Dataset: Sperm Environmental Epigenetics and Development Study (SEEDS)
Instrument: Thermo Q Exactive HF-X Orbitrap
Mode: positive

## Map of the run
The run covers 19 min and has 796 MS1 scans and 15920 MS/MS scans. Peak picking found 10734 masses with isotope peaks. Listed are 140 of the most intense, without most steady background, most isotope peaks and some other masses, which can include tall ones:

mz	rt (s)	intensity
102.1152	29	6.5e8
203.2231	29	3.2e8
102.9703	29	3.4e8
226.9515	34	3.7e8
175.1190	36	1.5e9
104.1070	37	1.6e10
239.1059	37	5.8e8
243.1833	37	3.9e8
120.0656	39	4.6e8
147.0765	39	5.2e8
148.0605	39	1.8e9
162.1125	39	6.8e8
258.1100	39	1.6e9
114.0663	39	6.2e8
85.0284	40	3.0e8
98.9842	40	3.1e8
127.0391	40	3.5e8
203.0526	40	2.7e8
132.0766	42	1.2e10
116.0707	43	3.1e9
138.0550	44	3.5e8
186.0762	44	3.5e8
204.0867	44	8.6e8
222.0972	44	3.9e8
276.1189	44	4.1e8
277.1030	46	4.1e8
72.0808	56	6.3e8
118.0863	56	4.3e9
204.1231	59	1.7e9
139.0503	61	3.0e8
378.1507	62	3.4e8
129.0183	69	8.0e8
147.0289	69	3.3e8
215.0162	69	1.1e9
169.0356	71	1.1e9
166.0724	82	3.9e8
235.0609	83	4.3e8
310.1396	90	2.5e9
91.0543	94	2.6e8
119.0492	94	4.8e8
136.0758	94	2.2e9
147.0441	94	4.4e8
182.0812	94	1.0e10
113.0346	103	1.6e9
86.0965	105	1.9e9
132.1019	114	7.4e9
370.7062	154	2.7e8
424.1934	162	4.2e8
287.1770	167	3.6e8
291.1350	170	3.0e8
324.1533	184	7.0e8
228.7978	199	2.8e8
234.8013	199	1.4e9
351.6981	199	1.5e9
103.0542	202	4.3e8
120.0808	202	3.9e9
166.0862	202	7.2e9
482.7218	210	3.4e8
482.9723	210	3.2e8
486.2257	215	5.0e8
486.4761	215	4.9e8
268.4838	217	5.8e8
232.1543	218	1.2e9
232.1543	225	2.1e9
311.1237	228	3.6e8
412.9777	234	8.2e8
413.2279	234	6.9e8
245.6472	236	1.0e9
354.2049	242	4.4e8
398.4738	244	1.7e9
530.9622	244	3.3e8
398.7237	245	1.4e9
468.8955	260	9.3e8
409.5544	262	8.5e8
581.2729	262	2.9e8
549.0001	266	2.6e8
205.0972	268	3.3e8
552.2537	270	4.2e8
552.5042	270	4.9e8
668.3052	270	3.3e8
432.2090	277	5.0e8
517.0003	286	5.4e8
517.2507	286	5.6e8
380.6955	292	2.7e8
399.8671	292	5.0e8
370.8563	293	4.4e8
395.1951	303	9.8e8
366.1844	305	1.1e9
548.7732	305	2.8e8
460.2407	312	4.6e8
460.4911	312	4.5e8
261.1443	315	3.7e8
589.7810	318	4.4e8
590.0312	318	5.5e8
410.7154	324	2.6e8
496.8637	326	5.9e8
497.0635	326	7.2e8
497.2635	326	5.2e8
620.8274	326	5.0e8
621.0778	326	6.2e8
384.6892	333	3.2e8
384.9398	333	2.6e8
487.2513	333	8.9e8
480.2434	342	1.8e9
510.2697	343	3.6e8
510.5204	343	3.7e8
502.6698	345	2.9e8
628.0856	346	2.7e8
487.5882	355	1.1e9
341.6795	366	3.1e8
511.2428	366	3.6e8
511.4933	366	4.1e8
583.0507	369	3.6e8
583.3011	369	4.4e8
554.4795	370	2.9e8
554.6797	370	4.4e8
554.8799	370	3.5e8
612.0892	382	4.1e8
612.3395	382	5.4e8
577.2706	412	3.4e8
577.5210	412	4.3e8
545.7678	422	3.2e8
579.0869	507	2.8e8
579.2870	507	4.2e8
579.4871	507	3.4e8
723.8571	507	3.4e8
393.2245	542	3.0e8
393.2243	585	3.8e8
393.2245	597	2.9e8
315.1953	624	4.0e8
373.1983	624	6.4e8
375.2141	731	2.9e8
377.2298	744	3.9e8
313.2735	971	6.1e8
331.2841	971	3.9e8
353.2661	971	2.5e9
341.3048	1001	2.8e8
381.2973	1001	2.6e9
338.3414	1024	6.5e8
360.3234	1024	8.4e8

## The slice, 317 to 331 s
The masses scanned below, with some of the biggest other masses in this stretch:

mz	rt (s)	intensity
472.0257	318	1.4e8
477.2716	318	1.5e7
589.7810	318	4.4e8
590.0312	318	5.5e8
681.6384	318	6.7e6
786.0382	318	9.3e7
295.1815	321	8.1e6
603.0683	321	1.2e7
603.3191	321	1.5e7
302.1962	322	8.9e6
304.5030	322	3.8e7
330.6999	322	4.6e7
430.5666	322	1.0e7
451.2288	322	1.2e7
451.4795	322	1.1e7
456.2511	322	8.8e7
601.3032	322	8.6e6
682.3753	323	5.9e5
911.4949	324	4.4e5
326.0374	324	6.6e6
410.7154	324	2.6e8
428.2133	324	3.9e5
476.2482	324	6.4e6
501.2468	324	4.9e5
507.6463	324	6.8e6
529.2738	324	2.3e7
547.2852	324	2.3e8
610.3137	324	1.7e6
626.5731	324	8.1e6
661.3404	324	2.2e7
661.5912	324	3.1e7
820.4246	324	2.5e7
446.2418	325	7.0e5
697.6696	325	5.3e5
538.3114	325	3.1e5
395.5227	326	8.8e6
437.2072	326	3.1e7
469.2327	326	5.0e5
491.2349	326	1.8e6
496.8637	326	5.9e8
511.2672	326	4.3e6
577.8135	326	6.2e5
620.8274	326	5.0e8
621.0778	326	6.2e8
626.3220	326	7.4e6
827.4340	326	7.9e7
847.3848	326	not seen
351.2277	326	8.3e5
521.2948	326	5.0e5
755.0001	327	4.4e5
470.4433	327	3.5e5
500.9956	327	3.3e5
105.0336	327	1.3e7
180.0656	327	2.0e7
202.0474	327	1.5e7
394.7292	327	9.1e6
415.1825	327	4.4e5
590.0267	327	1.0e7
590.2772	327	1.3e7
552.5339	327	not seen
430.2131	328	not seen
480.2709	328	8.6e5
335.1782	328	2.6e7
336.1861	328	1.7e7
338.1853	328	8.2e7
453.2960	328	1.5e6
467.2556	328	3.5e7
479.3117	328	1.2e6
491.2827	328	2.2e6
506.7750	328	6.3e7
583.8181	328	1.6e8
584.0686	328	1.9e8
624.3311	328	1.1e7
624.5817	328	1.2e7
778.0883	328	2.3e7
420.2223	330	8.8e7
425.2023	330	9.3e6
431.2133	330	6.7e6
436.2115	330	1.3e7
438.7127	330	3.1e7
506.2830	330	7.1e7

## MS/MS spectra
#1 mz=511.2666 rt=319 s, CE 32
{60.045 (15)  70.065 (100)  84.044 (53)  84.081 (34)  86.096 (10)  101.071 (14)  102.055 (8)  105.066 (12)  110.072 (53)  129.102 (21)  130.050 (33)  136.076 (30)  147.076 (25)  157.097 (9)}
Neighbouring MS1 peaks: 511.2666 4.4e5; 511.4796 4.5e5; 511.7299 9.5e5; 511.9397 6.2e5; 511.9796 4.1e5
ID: Fragments with one fitting formula: 157.097 C7H13N2O2+, 147.076 C5H11N2O3+, 136.076 C8H10NO+, 130.050 C5H8NO3+, 129.102 C6H13N2O+, 110.072 C5H8N3+, 105.066 C3H9N2O2+, 102.055 C4H8NO2+, 101.071 C4H9N2O+, 86.096 C5H12N+, 84.081 C5H10N+, 84.044 C4H6NO+, 70.065 C4H8N+, 60.045 C2H6NO+. Often a marker: 136.076 (tyrosine immonium), 110.072 (histidine immonium), 84.081 (lysine or pipecolate immonium); isomers are possible. The spectrum may be mixed.

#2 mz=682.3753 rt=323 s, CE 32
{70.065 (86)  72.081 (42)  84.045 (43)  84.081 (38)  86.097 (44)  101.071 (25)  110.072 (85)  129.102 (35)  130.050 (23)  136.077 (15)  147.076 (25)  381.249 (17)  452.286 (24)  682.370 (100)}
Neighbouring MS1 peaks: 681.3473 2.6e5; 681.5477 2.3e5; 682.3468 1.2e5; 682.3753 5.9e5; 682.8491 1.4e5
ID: Fragments with one fitting formula: 147.076 C5H11N2O3+, 130.050 C5H8NO3+, 129.102 C6H13N2O+, 110.072 C5H8N3+, 101.071 C4H9N2O+, 86.097 C5H12N+, 84.081 C5H10N+, 84.045 C4H6NO+, 72.081 C4H10N+, 70.065 C4H8N+. Often a marker: 110.072 (histidine immonium), 86.097 (leucine or isoleucine immonium), 84.081 (lysine or pipecolate immonium); isomers are possible.

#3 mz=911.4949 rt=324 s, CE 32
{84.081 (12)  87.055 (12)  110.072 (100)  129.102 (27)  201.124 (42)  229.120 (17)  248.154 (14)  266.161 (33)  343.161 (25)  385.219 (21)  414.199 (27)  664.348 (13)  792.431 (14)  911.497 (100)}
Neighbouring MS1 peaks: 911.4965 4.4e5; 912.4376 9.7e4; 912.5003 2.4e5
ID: Fragments with one fitting formula: 129.102 C6H13N2O+, 110.072 C5H8N3+, 87.055 C3H7N2O+, 84.081 C5H10N+. Often a marker: 110.072 (histidine immonium); isomers are possible.

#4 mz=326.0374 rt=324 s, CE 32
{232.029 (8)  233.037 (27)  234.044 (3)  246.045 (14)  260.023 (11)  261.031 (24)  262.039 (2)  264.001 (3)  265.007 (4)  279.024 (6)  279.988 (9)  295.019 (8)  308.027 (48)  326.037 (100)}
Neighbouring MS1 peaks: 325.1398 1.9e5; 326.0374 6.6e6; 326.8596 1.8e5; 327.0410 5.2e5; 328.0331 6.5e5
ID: Likely Urothion, CSc1c(C(O)CO)sc2nc3nc(N)[nH]c(=O)c3nc12 (C11H11N5O3S2, [M+H]+). (p = 0.76). Class: Pteridines and derivatives.
Peak formulas, by exact mass:
232.029 C9H6N5OS+
233.037 C9H7N5OS+•
234.044 C9H8N5OS+
246.045 C10H8N5OS+
260.023 C10H6N5O2S+
261.031 C10H7N5O2S+•
262.039 C10H8N5O2S+
264.001 C9H6N5OS2+ (*c1sc2nc3nc(N)[nH]c(=O)c3nc2c1SC)
279.024 C10H9N5OS2+•
295.019 C10H9N5O2S2+•
308.027 C11H10N5O2S2+
326.037 precursor
Structure candidates for C11H11N5O3S2 [M+H]+, most likely first:
Urothion, CSc1c(C(O)CO)sc2nc3nc(N)[nH]c(=O)c3nc12: 0.76
not listed: 0.24

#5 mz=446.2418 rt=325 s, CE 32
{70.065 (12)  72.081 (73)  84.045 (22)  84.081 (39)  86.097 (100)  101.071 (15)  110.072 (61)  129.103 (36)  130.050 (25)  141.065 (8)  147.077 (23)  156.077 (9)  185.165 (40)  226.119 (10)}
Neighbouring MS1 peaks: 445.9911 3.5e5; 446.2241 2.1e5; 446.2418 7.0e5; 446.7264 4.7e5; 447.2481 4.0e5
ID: Fragments with one fitting formula: 147.077 C5H11N2O3+, 141.065 C6H9N2O2+, 130.050 C5H8NO3+, 129.103 C6H13N2O+, 110.072 C5H8N3+, 101.071 C4H9N2O+, 86.097 C5H12N+, 84.081 C5H10N+, 84.045 C4H6NO+, 72.081 C4H10N+, 70.065 C4H8N+. Often a marker: 110.072 (histidine immonium), 86.097 (leucine or isoleucine immonium), 84.081 (lysine or pipecolate immonium); isomers are possible. Formula candidates: C25H33N3NaO3+, score 0.12. The spectrum may be mixed.

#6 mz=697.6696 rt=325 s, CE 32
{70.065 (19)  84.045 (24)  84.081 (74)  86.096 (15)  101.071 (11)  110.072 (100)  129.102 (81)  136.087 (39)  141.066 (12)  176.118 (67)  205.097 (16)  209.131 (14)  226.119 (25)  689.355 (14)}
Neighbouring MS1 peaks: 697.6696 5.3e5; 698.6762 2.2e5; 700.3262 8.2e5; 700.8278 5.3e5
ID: Fragments with one fitting formula: 141.066 C6H9N2O2+, 136.087 C7H10N3+, 129.102 C6H13N2O+, 110.072 C5H8N3+, 101.071 C4H9N2O+, 86.096 C5H12N+, 84.081 C5H10N+, 84.045 C4H6NO+, 70.065 C4H8N+. Often a marker: 110.072 (histidine immonium), 86.096 (leucine or isoleucine immonium), 84.081 (lysine or pipecolate immonium); isomers are possible.

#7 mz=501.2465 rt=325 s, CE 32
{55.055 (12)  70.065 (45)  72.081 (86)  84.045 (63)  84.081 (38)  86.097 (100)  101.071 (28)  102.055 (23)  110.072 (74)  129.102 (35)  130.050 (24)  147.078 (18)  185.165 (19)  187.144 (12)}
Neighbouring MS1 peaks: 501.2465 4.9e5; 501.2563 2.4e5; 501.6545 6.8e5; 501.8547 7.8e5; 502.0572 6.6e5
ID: Ion formula probably C24H33N6O6+. The call may need more than this one scan. (p = 0.64) The spectrum may be mixed.
Peak formulas, by exact mass:
55.055 C4H7+
70.065 C4H8N+
72.081 C4H10N+
84.045 C4H6NO+
84.081 C5H10N+
86.097 C5H12N+
101.071 C4H9N2O+
102.055 C4H8NO2+
110.072 C5H8N3+
129.102 C6H13N2O+
130.050 C5H8NO3+
185.165 C10H21N2O+
187.144 C9H19N2O2+
Structure candidates for C24H32N6O6 [M+H]+, most likely first:
CC(O)C(NC(=O)C(N)Cc1cnc[nH]1)C(=O)N1CCCC1C(=O)NC(Cc1ccccc1)C(=O)O (in silico): 0.11
not listed: 0.89

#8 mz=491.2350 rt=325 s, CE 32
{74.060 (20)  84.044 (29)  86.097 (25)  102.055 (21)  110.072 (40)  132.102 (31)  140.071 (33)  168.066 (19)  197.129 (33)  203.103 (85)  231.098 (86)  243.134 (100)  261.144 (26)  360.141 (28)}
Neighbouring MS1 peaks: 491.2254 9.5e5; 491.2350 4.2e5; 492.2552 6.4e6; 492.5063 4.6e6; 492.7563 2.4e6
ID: Fragments with one fitting formula: 168.066 C8H10NO3+, 140.071 C7H10NO2+, 132.102 C6H14NO2+, 110.072 C5H8N3+, 102.055 C4H8NO2+, 86.097 C5H12N+, 84.044 C4H6NO+, 74.060 C3H8NO+. Often a marker: 110.072 (histidine immonium), 86.097 (leucine or isoleucine immonium), 84.044 (glutamate or glutamine fragment); isomers are possible. The spectrum may be mixed.

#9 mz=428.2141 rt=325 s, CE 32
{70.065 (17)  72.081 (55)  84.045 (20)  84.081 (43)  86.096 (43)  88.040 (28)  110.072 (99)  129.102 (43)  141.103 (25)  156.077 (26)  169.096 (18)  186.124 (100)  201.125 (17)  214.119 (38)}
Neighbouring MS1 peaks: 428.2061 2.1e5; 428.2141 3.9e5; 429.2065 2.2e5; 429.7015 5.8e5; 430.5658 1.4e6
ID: Fragments with one fitting formula: 156.077 C6H10N3O2+, 141.103 C7H13N2O+, 129.102 C6H13N2O+, 86.096 C5H12N+, 84.081 C5H10N+, 84.045 C4H6NO+, 72.081 C4H10N+, 70.065 C4H8N+. Often a marker: 86.096 (leucine or isoleucine immonium), 84.081 (lysine or pipecolate immonium), 84.045 (glutamate or glutamine fragment); isomers are possible. Formula candidates: C18H30N5O7+, score 0.18.

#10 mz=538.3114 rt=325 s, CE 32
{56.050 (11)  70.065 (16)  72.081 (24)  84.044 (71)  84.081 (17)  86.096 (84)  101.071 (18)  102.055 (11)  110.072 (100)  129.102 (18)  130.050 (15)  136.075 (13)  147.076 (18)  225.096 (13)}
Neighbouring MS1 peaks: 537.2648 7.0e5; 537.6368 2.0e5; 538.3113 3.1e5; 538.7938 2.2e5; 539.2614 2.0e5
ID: Fragments with one fitting formula: 147.076 C5H11N2O3+, 130.050 C5H8NO3+, 129.102 C6H13N2O+, 110.072 C5H8N3+, 102.055 C4H8NO2+, 101.071 C4H9N2O+, 86.096 C5H12N+, 84.081 C5H10N+, 84.044 C4H6NO+, 72.081 C4H10N+, 70.065 C4H8N+, 56.050 C3H6N+. Often a marker: 110.072 (histidine immonium), 86.096 (leucine or isoleucine immonium), 84.081 (lysine or pipecolate immonium); isomers are possible. The spectrum may be mixed.

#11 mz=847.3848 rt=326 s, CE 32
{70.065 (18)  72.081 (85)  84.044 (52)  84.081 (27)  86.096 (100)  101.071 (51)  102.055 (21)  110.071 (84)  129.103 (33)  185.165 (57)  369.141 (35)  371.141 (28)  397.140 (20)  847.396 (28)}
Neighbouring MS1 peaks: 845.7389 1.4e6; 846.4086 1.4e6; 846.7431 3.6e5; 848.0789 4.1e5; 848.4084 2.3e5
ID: Fragments with one fitting formula: 110.071 C5H8N3+, 102.055 C4H8NO2+, 101.071 C4H9N2O+, 86.096 C5H12N+, 84.081 C5H10N+, 84.044 C4H6NO+, 72.081 C4H10N+, 70.065 C4H8N+. Often a marker: 110.071 (histidine immonium), 86.096 (leucine or isoleucine immonium), 84.081 (lysine or pipecolate immonium); isomers are possible.

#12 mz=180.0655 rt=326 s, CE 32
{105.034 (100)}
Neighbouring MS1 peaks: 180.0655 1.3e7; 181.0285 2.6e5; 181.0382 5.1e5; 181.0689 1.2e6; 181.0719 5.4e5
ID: Ion formula C9H10NO3+; adduct and structure open. A better scan would help confirm this. (p = 0.97).
Peak formulas, by exact mass:
105.034 C7H5O+

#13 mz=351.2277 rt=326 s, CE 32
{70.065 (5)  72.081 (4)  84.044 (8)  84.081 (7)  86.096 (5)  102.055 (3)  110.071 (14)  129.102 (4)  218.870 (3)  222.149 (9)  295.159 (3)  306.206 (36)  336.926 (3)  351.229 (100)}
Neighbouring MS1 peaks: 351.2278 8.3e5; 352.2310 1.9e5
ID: Neutral losses: CH3NO to 306.206. Fragments with one fitting formula: 129.102 C6H13N2O+, 110.071 C5H8N3+, 102.055 C4H8NO2+, 86.096 C5H12N+, 84.081 C5H10N+, 84.044 C4H6NO+, 72.081 C4H10N+, 70.065 C4H8N+. Often a marker: 110.071 (histidine immonium), 84.081 (lysine or pipecolate immonium), 84.044 (glutamate or glutamine fragment); isomers are possible.

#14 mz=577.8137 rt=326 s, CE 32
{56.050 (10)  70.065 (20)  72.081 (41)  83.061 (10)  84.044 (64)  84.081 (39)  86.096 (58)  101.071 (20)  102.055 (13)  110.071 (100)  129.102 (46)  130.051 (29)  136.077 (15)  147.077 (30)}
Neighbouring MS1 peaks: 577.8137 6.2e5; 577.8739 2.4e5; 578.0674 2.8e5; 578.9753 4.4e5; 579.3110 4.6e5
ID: Fragments with one fitting formula: 147.077 C5H11N2O3+, 129.102 C6H13N2O+, 110.071 C5H8N3+, 102.055 C4H8NO2+, 101.071 C4H9N2O+, 86.096 C5H12N+, 84.081 C5H10N+, 84.044 C4H6NO+, 83.061 C4H7N2+, 72.081 C4H10N+, 70.065 C4H8N+. Often a marker: 110.071 (histidine immonium), 86.096 (leucine or isoleucine immonium), 84.081 (lysine or pipecolate immonium); isomers are possible. The spectrum may be mixed.

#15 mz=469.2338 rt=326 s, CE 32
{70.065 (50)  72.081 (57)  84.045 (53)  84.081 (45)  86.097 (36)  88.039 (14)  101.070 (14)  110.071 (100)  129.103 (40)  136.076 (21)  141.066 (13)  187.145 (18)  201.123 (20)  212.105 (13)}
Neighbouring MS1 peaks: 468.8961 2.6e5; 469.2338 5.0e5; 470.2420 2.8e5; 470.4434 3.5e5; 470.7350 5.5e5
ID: Fragments with one fitting formula: 141.066 C6H9N2O2+, 136.076 C8H10NO+, 129.103 C6H13N2O+, 110.071 C5H8N3+, 101.070 C4H9N2O+, 86.097 C5H12N+, 84.081 C5H10N+, 84.045 C4H6NO+, 72.081 C4H10N+, 70.065 C4H8N+. Often a marker: 136.076 (tyrosine immonium), 110.071 (histidine immonium), 86.097 (leucine or isoleucine immonium); isomers are possible.

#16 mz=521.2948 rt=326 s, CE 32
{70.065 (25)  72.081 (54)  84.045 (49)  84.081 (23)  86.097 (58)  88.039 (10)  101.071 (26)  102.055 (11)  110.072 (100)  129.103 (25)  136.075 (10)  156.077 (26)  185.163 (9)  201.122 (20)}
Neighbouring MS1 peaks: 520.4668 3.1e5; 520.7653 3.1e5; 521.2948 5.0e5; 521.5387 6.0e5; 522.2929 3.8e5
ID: Fragments with one fitting formula: 156.077 C6H10N3O2+, 136.075 C8H10NO+, 129.103 C6H13N2O+, 110.072 C5H8N3+, 102.055 C4H8NO2+, 101.071 C4H9N2O+, 88.039 C3H6NO2+, 86.097 C5H12N+, 84.081 C5H10N+, 84.045 C4H6NO+, 72.081 C4H10N+, 70.065 C4H8N+. Often a marker: 110.072 (histidine immonium), 86.097 (leucine or isoleucine immonium), 84.081 (lysine or pipecolate immonium); isomers are possible. The spectrum may be mixed.

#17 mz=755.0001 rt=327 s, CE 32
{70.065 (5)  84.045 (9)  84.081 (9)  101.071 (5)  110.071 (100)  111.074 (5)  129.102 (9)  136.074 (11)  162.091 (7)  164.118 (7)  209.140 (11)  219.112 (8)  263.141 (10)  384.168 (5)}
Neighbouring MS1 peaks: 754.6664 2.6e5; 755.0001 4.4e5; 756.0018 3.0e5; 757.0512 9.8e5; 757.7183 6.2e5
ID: Fragments with one fitting formula: 164.118 C9H14N3+, 129.102 C6H13N2O+, 110.071 C5H8N3+, 84.081 C5H10N+, 84.045 C4H6NO+, 70.065 C4H8N+. Often a marker: 110.071 (histidine immonium); isomers are possible.

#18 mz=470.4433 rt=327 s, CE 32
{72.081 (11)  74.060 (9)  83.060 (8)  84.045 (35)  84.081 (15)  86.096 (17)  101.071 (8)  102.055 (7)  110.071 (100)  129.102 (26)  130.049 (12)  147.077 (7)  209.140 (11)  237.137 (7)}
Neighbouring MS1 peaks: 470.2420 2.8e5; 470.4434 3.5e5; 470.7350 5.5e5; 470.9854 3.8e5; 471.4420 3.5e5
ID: Fragments with one fitting formula: 147.077 C5H11N2O3+, 129.102 C6H13N2O+, 110.071 C5H8N3+, 102.055 C4H8NO2+, 101.071 C4H9N2O+, 86.096 C5H12N+, 84.081 C5H10N+, 84.045 C4H6NO+, 83.060 C4H7N2+, 74.060 C3H8NO+, 72.081 C4H10N+. Often a marker: 110.071 (histidine immonium), 86.096 (leucine or isoleucine immonium), 84.081 (lysine or pipecolate immonium); isomers are possible. The spectrum may be mixed.

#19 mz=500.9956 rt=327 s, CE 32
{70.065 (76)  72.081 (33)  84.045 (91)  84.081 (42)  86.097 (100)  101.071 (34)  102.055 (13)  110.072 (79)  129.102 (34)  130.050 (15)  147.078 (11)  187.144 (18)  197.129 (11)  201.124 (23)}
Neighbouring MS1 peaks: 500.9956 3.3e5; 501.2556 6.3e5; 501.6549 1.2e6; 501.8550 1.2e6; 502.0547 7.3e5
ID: Fragments with one fitting formula: 130.050 C5H8NO3+, 129.102 C6H13N2O+, 110.072 C5H8N3+, 102.055 C4H8NO2+, 101.071 C4H9N2O+, 86.097 C5H12N+, 84.081 C5H10N+, 84.045 C4H6NO+, 72.081 C4H10N+, 70.065 C4H8N+. Often a marker: 110.072 (histidine immonium), 86.097 (leucine or isoleucine immonium), 84.081 (lysine or pipecolate immonium); isomers are possible. The spectrum may be mixed.

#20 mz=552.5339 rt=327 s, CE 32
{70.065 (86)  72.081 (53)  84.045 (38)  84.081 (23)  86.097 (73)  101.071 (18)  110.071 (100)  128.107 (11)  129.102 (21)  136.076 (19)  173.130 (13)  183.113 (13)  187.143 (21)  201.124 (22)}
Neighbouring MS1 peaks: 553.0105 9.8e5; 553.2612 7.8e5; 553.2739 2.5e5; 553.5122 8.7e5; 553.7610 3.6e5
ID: Fragments with one fitting formula: 136.076 C8H10NO+, 129.102 C6H13N2O+, 128.107 C7H14NO+, 110.071 C5H8N3+, 101.071 C4H9N2O+, 86.097 C5H12N+, 84.081 C5H10N+, 84.045 C4H6NO+, 72.081 C4H10N+, 70.065 C4H8N+. Often a marker: 136.076 (tyrosine immonium), 110.071 (histidine immonium), 86.097 (leucine or isoleucine immonium); isomers are possible.

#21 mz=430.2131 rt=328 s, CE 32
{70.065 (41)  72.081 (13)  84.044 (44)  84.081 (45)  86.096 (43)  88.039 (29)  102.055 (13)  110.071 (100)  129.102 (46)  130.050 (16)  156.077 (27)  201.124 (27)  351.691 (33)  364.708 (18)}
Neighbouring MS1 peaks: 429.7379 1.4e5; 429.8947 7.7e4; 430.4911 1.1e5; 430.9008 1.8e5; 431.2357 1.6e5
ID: Fragments with one fitting formula: 156.077 C6H10N3O2+, 130.050 C5H8NO3+, 129.102 C6H13N2O+, 110.071 C5H8N3+, 102.055 C4H8NO2+, 88.039 C3H6NO2+, 86.096 C5H12N+, 84.081 C5H10N+, 84.044 C4H6NO+, 72.081 C4H10N+, 70.065 C4H8N+. Often a marker: 110.071 (histidine immonium), 86.096 (leucine or isoleucine immonium), 84.081 (lysine or pipecolate immonium); isomers are possible. Formula candidates: C26H28N3O3+, score 0.33.

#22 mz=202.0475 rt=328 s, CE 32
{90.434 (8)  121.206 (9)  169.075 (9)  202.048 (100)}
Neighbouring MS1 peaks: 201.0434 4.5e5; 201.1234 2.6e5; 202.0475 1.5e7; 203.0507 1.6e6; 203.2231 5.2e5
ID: Ion formula probably C9H9NNaO3+. A better scan would help confirm this.

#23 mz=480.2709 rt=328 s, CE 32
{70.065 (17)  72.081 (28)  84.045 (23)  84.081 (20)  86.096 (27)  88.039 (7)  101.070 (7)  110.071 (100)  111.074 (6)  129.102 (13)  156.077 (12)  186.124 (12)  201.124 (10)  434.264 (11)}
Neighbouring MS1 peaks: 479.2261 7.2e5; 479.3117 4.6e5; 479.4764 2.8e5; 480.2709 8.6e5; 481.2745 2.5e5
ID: Formula candidates: C24H38N3O7+, score 0.75. Top candidate: [M+H]+ of C24H37N3O7. Under C24H38N3O7+: fragment formulas: 434.264 C23H36N3O5+, 201.124 C9H17N2O3+, 186.124 C8H16N3O2+, 156.077 C6H10N3O2+, 129.102 C6H13N2O+, 110.071 C5H8N3+, 101.070 C4H9N2O+, 88.039 C3H6NO2+, 86.096 C5H12N+, 84.081 C5H10N+, 84.045 C4H6NO+, 72.081 C4H10N+, 70.065 C4H8N+. The spectrum may be mixed.

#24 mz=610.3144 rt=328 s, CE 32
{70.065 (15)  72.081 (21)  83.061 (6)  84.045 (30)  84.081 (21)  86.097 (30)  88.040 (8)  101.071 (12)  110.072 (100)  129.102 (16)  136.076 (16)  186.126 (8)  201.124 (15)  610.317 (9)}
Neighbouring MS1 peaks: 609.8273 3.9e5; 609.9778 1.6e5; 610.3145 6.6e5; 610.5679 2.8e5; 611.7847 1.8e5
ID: Fragments with one fitting formula: 136.076 C8H10NO+, 129.102 C6H13N2O+, 110.072 C5H8N3+, 101.071 C4H9N2O+, 88.040 C3H6NO2+, 86.097 C5H12N+, 84.081 C5H10N+, 84.045 C4H6NO+, 72.081 C4H10N+, 70.065 C4H8N+. Often a marker: 136.076 (tyrosine immonium), 110.072 (histidine immonium), 86.097 (leucine or isoleucine immonium); isomers are possible. The spectrum may be mixed.

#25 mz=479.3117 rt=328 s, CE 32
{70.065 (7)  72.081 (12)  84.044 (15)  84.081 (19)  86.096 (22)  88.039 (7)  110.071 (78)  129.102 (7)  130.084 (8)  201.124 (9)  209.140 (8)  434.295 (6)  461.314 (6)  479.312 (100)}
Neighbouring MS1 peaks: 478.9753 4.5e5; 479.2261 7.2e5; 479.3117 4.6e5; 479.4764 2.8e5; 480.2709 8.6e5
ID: Fragments with one fitting formula: 129.102 C6H13N2O+, 110.071 C5H8N3+, 88.039 C3H6NO2+, 86.096 C5H12N+, 84.081 C5H10N+, 84.044 C4H6NO+, 72.081 C4H10N+, 70.065 C4H8N+. Often a marker: 110.071 (histidine immonium), 86.096 (leucine or isoleucine immonium), 84.081 (lysine or pipecolate immonium); isomers are possible. The spectrum may be mixed.

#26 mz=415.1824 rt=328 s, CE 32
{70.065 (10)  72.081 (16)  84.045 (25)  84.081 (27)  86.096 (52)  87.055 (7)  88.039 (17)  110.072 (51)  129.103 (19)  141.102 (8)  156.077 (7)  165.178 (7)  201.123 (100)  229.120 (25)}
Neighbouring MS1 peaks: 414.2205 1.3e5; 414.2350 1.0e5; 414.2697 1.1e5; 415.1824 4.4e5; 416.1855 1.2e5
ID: Ion formula probably C17H27N4O8+. This ion alone may not settle the call. (p = 0.54).
Peak formulas, by exact mass:
70.065 C4H8N+
72.081 C4H10N+
84.045 C4H6NO+
84.081 C5H10N+
86.096 C5H12N+
87.055 C3H7N2O+
88.039 C3H6NO2+
110.072 C5H8N3+
129.103 C6H13N2O+
141.102 C7H13N2O+
156.077 C6H10N3O2+
201.123 C9H17N2O3+

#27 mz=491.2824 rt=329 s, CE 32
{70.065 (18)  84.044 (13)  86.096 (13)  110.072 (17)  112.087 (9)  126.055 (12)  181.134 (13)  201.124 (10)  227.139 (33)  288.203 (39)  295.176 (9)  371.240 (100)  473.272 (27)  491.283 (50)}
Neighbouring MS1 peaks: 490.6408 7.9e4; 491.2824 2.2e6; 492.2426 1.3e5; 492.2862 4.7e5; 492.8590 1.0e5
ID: Likely formula C20H38N6O8 ([M+H]+, ion C20H39N6O8+). (p = 0.83).
Peak formulas, by exact mass:
70.065 C4H8N+
84.044 C4H6NO+
86.096 C5H12N+
110.072 C5H8N3+
112.087 C5H10N3+
126.055 C6H8NO2+
181.134 C10H17N2O+
201.124 C9H17N2O3+
227.139 C11H19N2O3+
288.203 C12H26N5O3+
473.272 C20H37N6O7+
491.283 precursor

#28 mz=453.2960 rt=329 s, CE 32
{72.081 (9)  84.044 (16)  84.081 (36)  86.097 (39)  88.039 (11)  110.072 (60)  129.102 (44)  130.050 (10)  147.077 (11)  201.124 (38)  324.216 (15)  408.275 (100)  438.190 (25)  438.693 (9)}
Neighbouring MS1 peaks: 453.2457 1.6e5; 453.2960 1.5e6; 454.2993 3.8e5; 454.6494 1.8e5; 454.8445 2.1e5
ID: Neutral losses: CH3NO to 408.275. Fragments with one fitting formula: 147.077 C5H11N2O3+, 130.050 C5H8NO3+, 129.102 C6H13N2O+, 110.072 C5H8N3+, 88.039 C3H6NO2+, 86.097 C5H12N+, 84.081 C5H10N+, 84.044 C4H6NO+, 72.081 C4H10N+. Often a marker: 110.072 (histidine immonium), 86.097 (leucine or isoleucine immonium), 84.081 (lysine or pipecolate immonium); isomers are possible.

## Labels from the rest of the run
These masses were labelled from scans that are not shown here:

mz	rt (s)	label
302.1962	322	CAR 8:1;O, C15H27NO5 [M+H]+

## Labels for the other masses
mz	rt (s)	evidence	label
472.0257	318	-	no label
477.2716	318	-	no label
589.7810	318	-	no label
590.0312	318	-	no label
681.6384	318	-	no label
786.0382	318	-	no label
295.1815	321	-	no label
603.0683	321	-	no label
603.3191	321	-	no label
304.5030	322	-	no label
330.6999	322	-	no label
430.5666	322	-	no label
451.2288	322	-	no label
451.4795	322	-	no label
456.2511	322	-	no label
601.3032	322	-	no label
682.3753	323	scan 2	no label
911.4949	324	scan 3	no label
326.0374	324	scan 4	likely Urothion, C11H11N5O3S2 [M+H]+
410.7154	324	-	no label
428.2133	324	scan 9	no label
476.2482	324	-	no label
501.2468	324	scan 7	tentatively C24H33N6O6+ (the spectrum may be mixed)
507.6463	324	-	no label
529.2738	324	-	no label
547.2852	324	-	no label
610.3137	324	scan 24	no label
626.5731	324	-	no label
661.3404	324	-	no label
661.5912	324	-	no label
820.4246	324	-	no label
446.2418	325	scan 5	no label
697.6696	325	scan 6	no label
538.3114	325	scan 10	no label
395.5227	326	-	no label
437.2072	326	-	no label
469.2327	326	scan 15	no label
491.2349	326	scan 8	no label
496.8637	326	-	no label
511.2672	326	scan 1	no label
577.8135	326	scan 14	no label
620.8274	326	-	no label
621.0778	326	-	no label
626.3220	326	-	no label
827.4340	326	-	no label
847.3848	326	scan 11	no label
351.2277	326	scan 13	no label
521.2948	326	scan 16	no label
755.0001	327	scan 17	no label
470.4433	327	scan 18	no label
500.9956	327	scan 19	no label
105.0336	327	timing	probably an in-source fragment of the molecule that gives 180.0656 (C9H10NO3+)
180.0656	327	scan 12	probably C9H10NO3+
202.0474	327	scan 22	tentatively C9H9NNaO3+
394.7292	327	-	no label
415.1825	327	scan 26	tentatively C17H27N4O8+
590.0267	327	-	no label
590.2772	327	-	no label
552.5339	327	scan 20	no label
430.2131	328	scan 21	no label
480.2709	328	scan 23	no label
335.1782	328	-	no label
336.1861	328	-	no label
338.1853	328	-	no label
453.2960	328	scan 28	no label
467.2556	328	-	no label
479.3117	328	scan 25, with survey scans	probably an isotope peak of 478.9751
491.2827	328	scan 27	probably C20H38N6O8 [M+H]+
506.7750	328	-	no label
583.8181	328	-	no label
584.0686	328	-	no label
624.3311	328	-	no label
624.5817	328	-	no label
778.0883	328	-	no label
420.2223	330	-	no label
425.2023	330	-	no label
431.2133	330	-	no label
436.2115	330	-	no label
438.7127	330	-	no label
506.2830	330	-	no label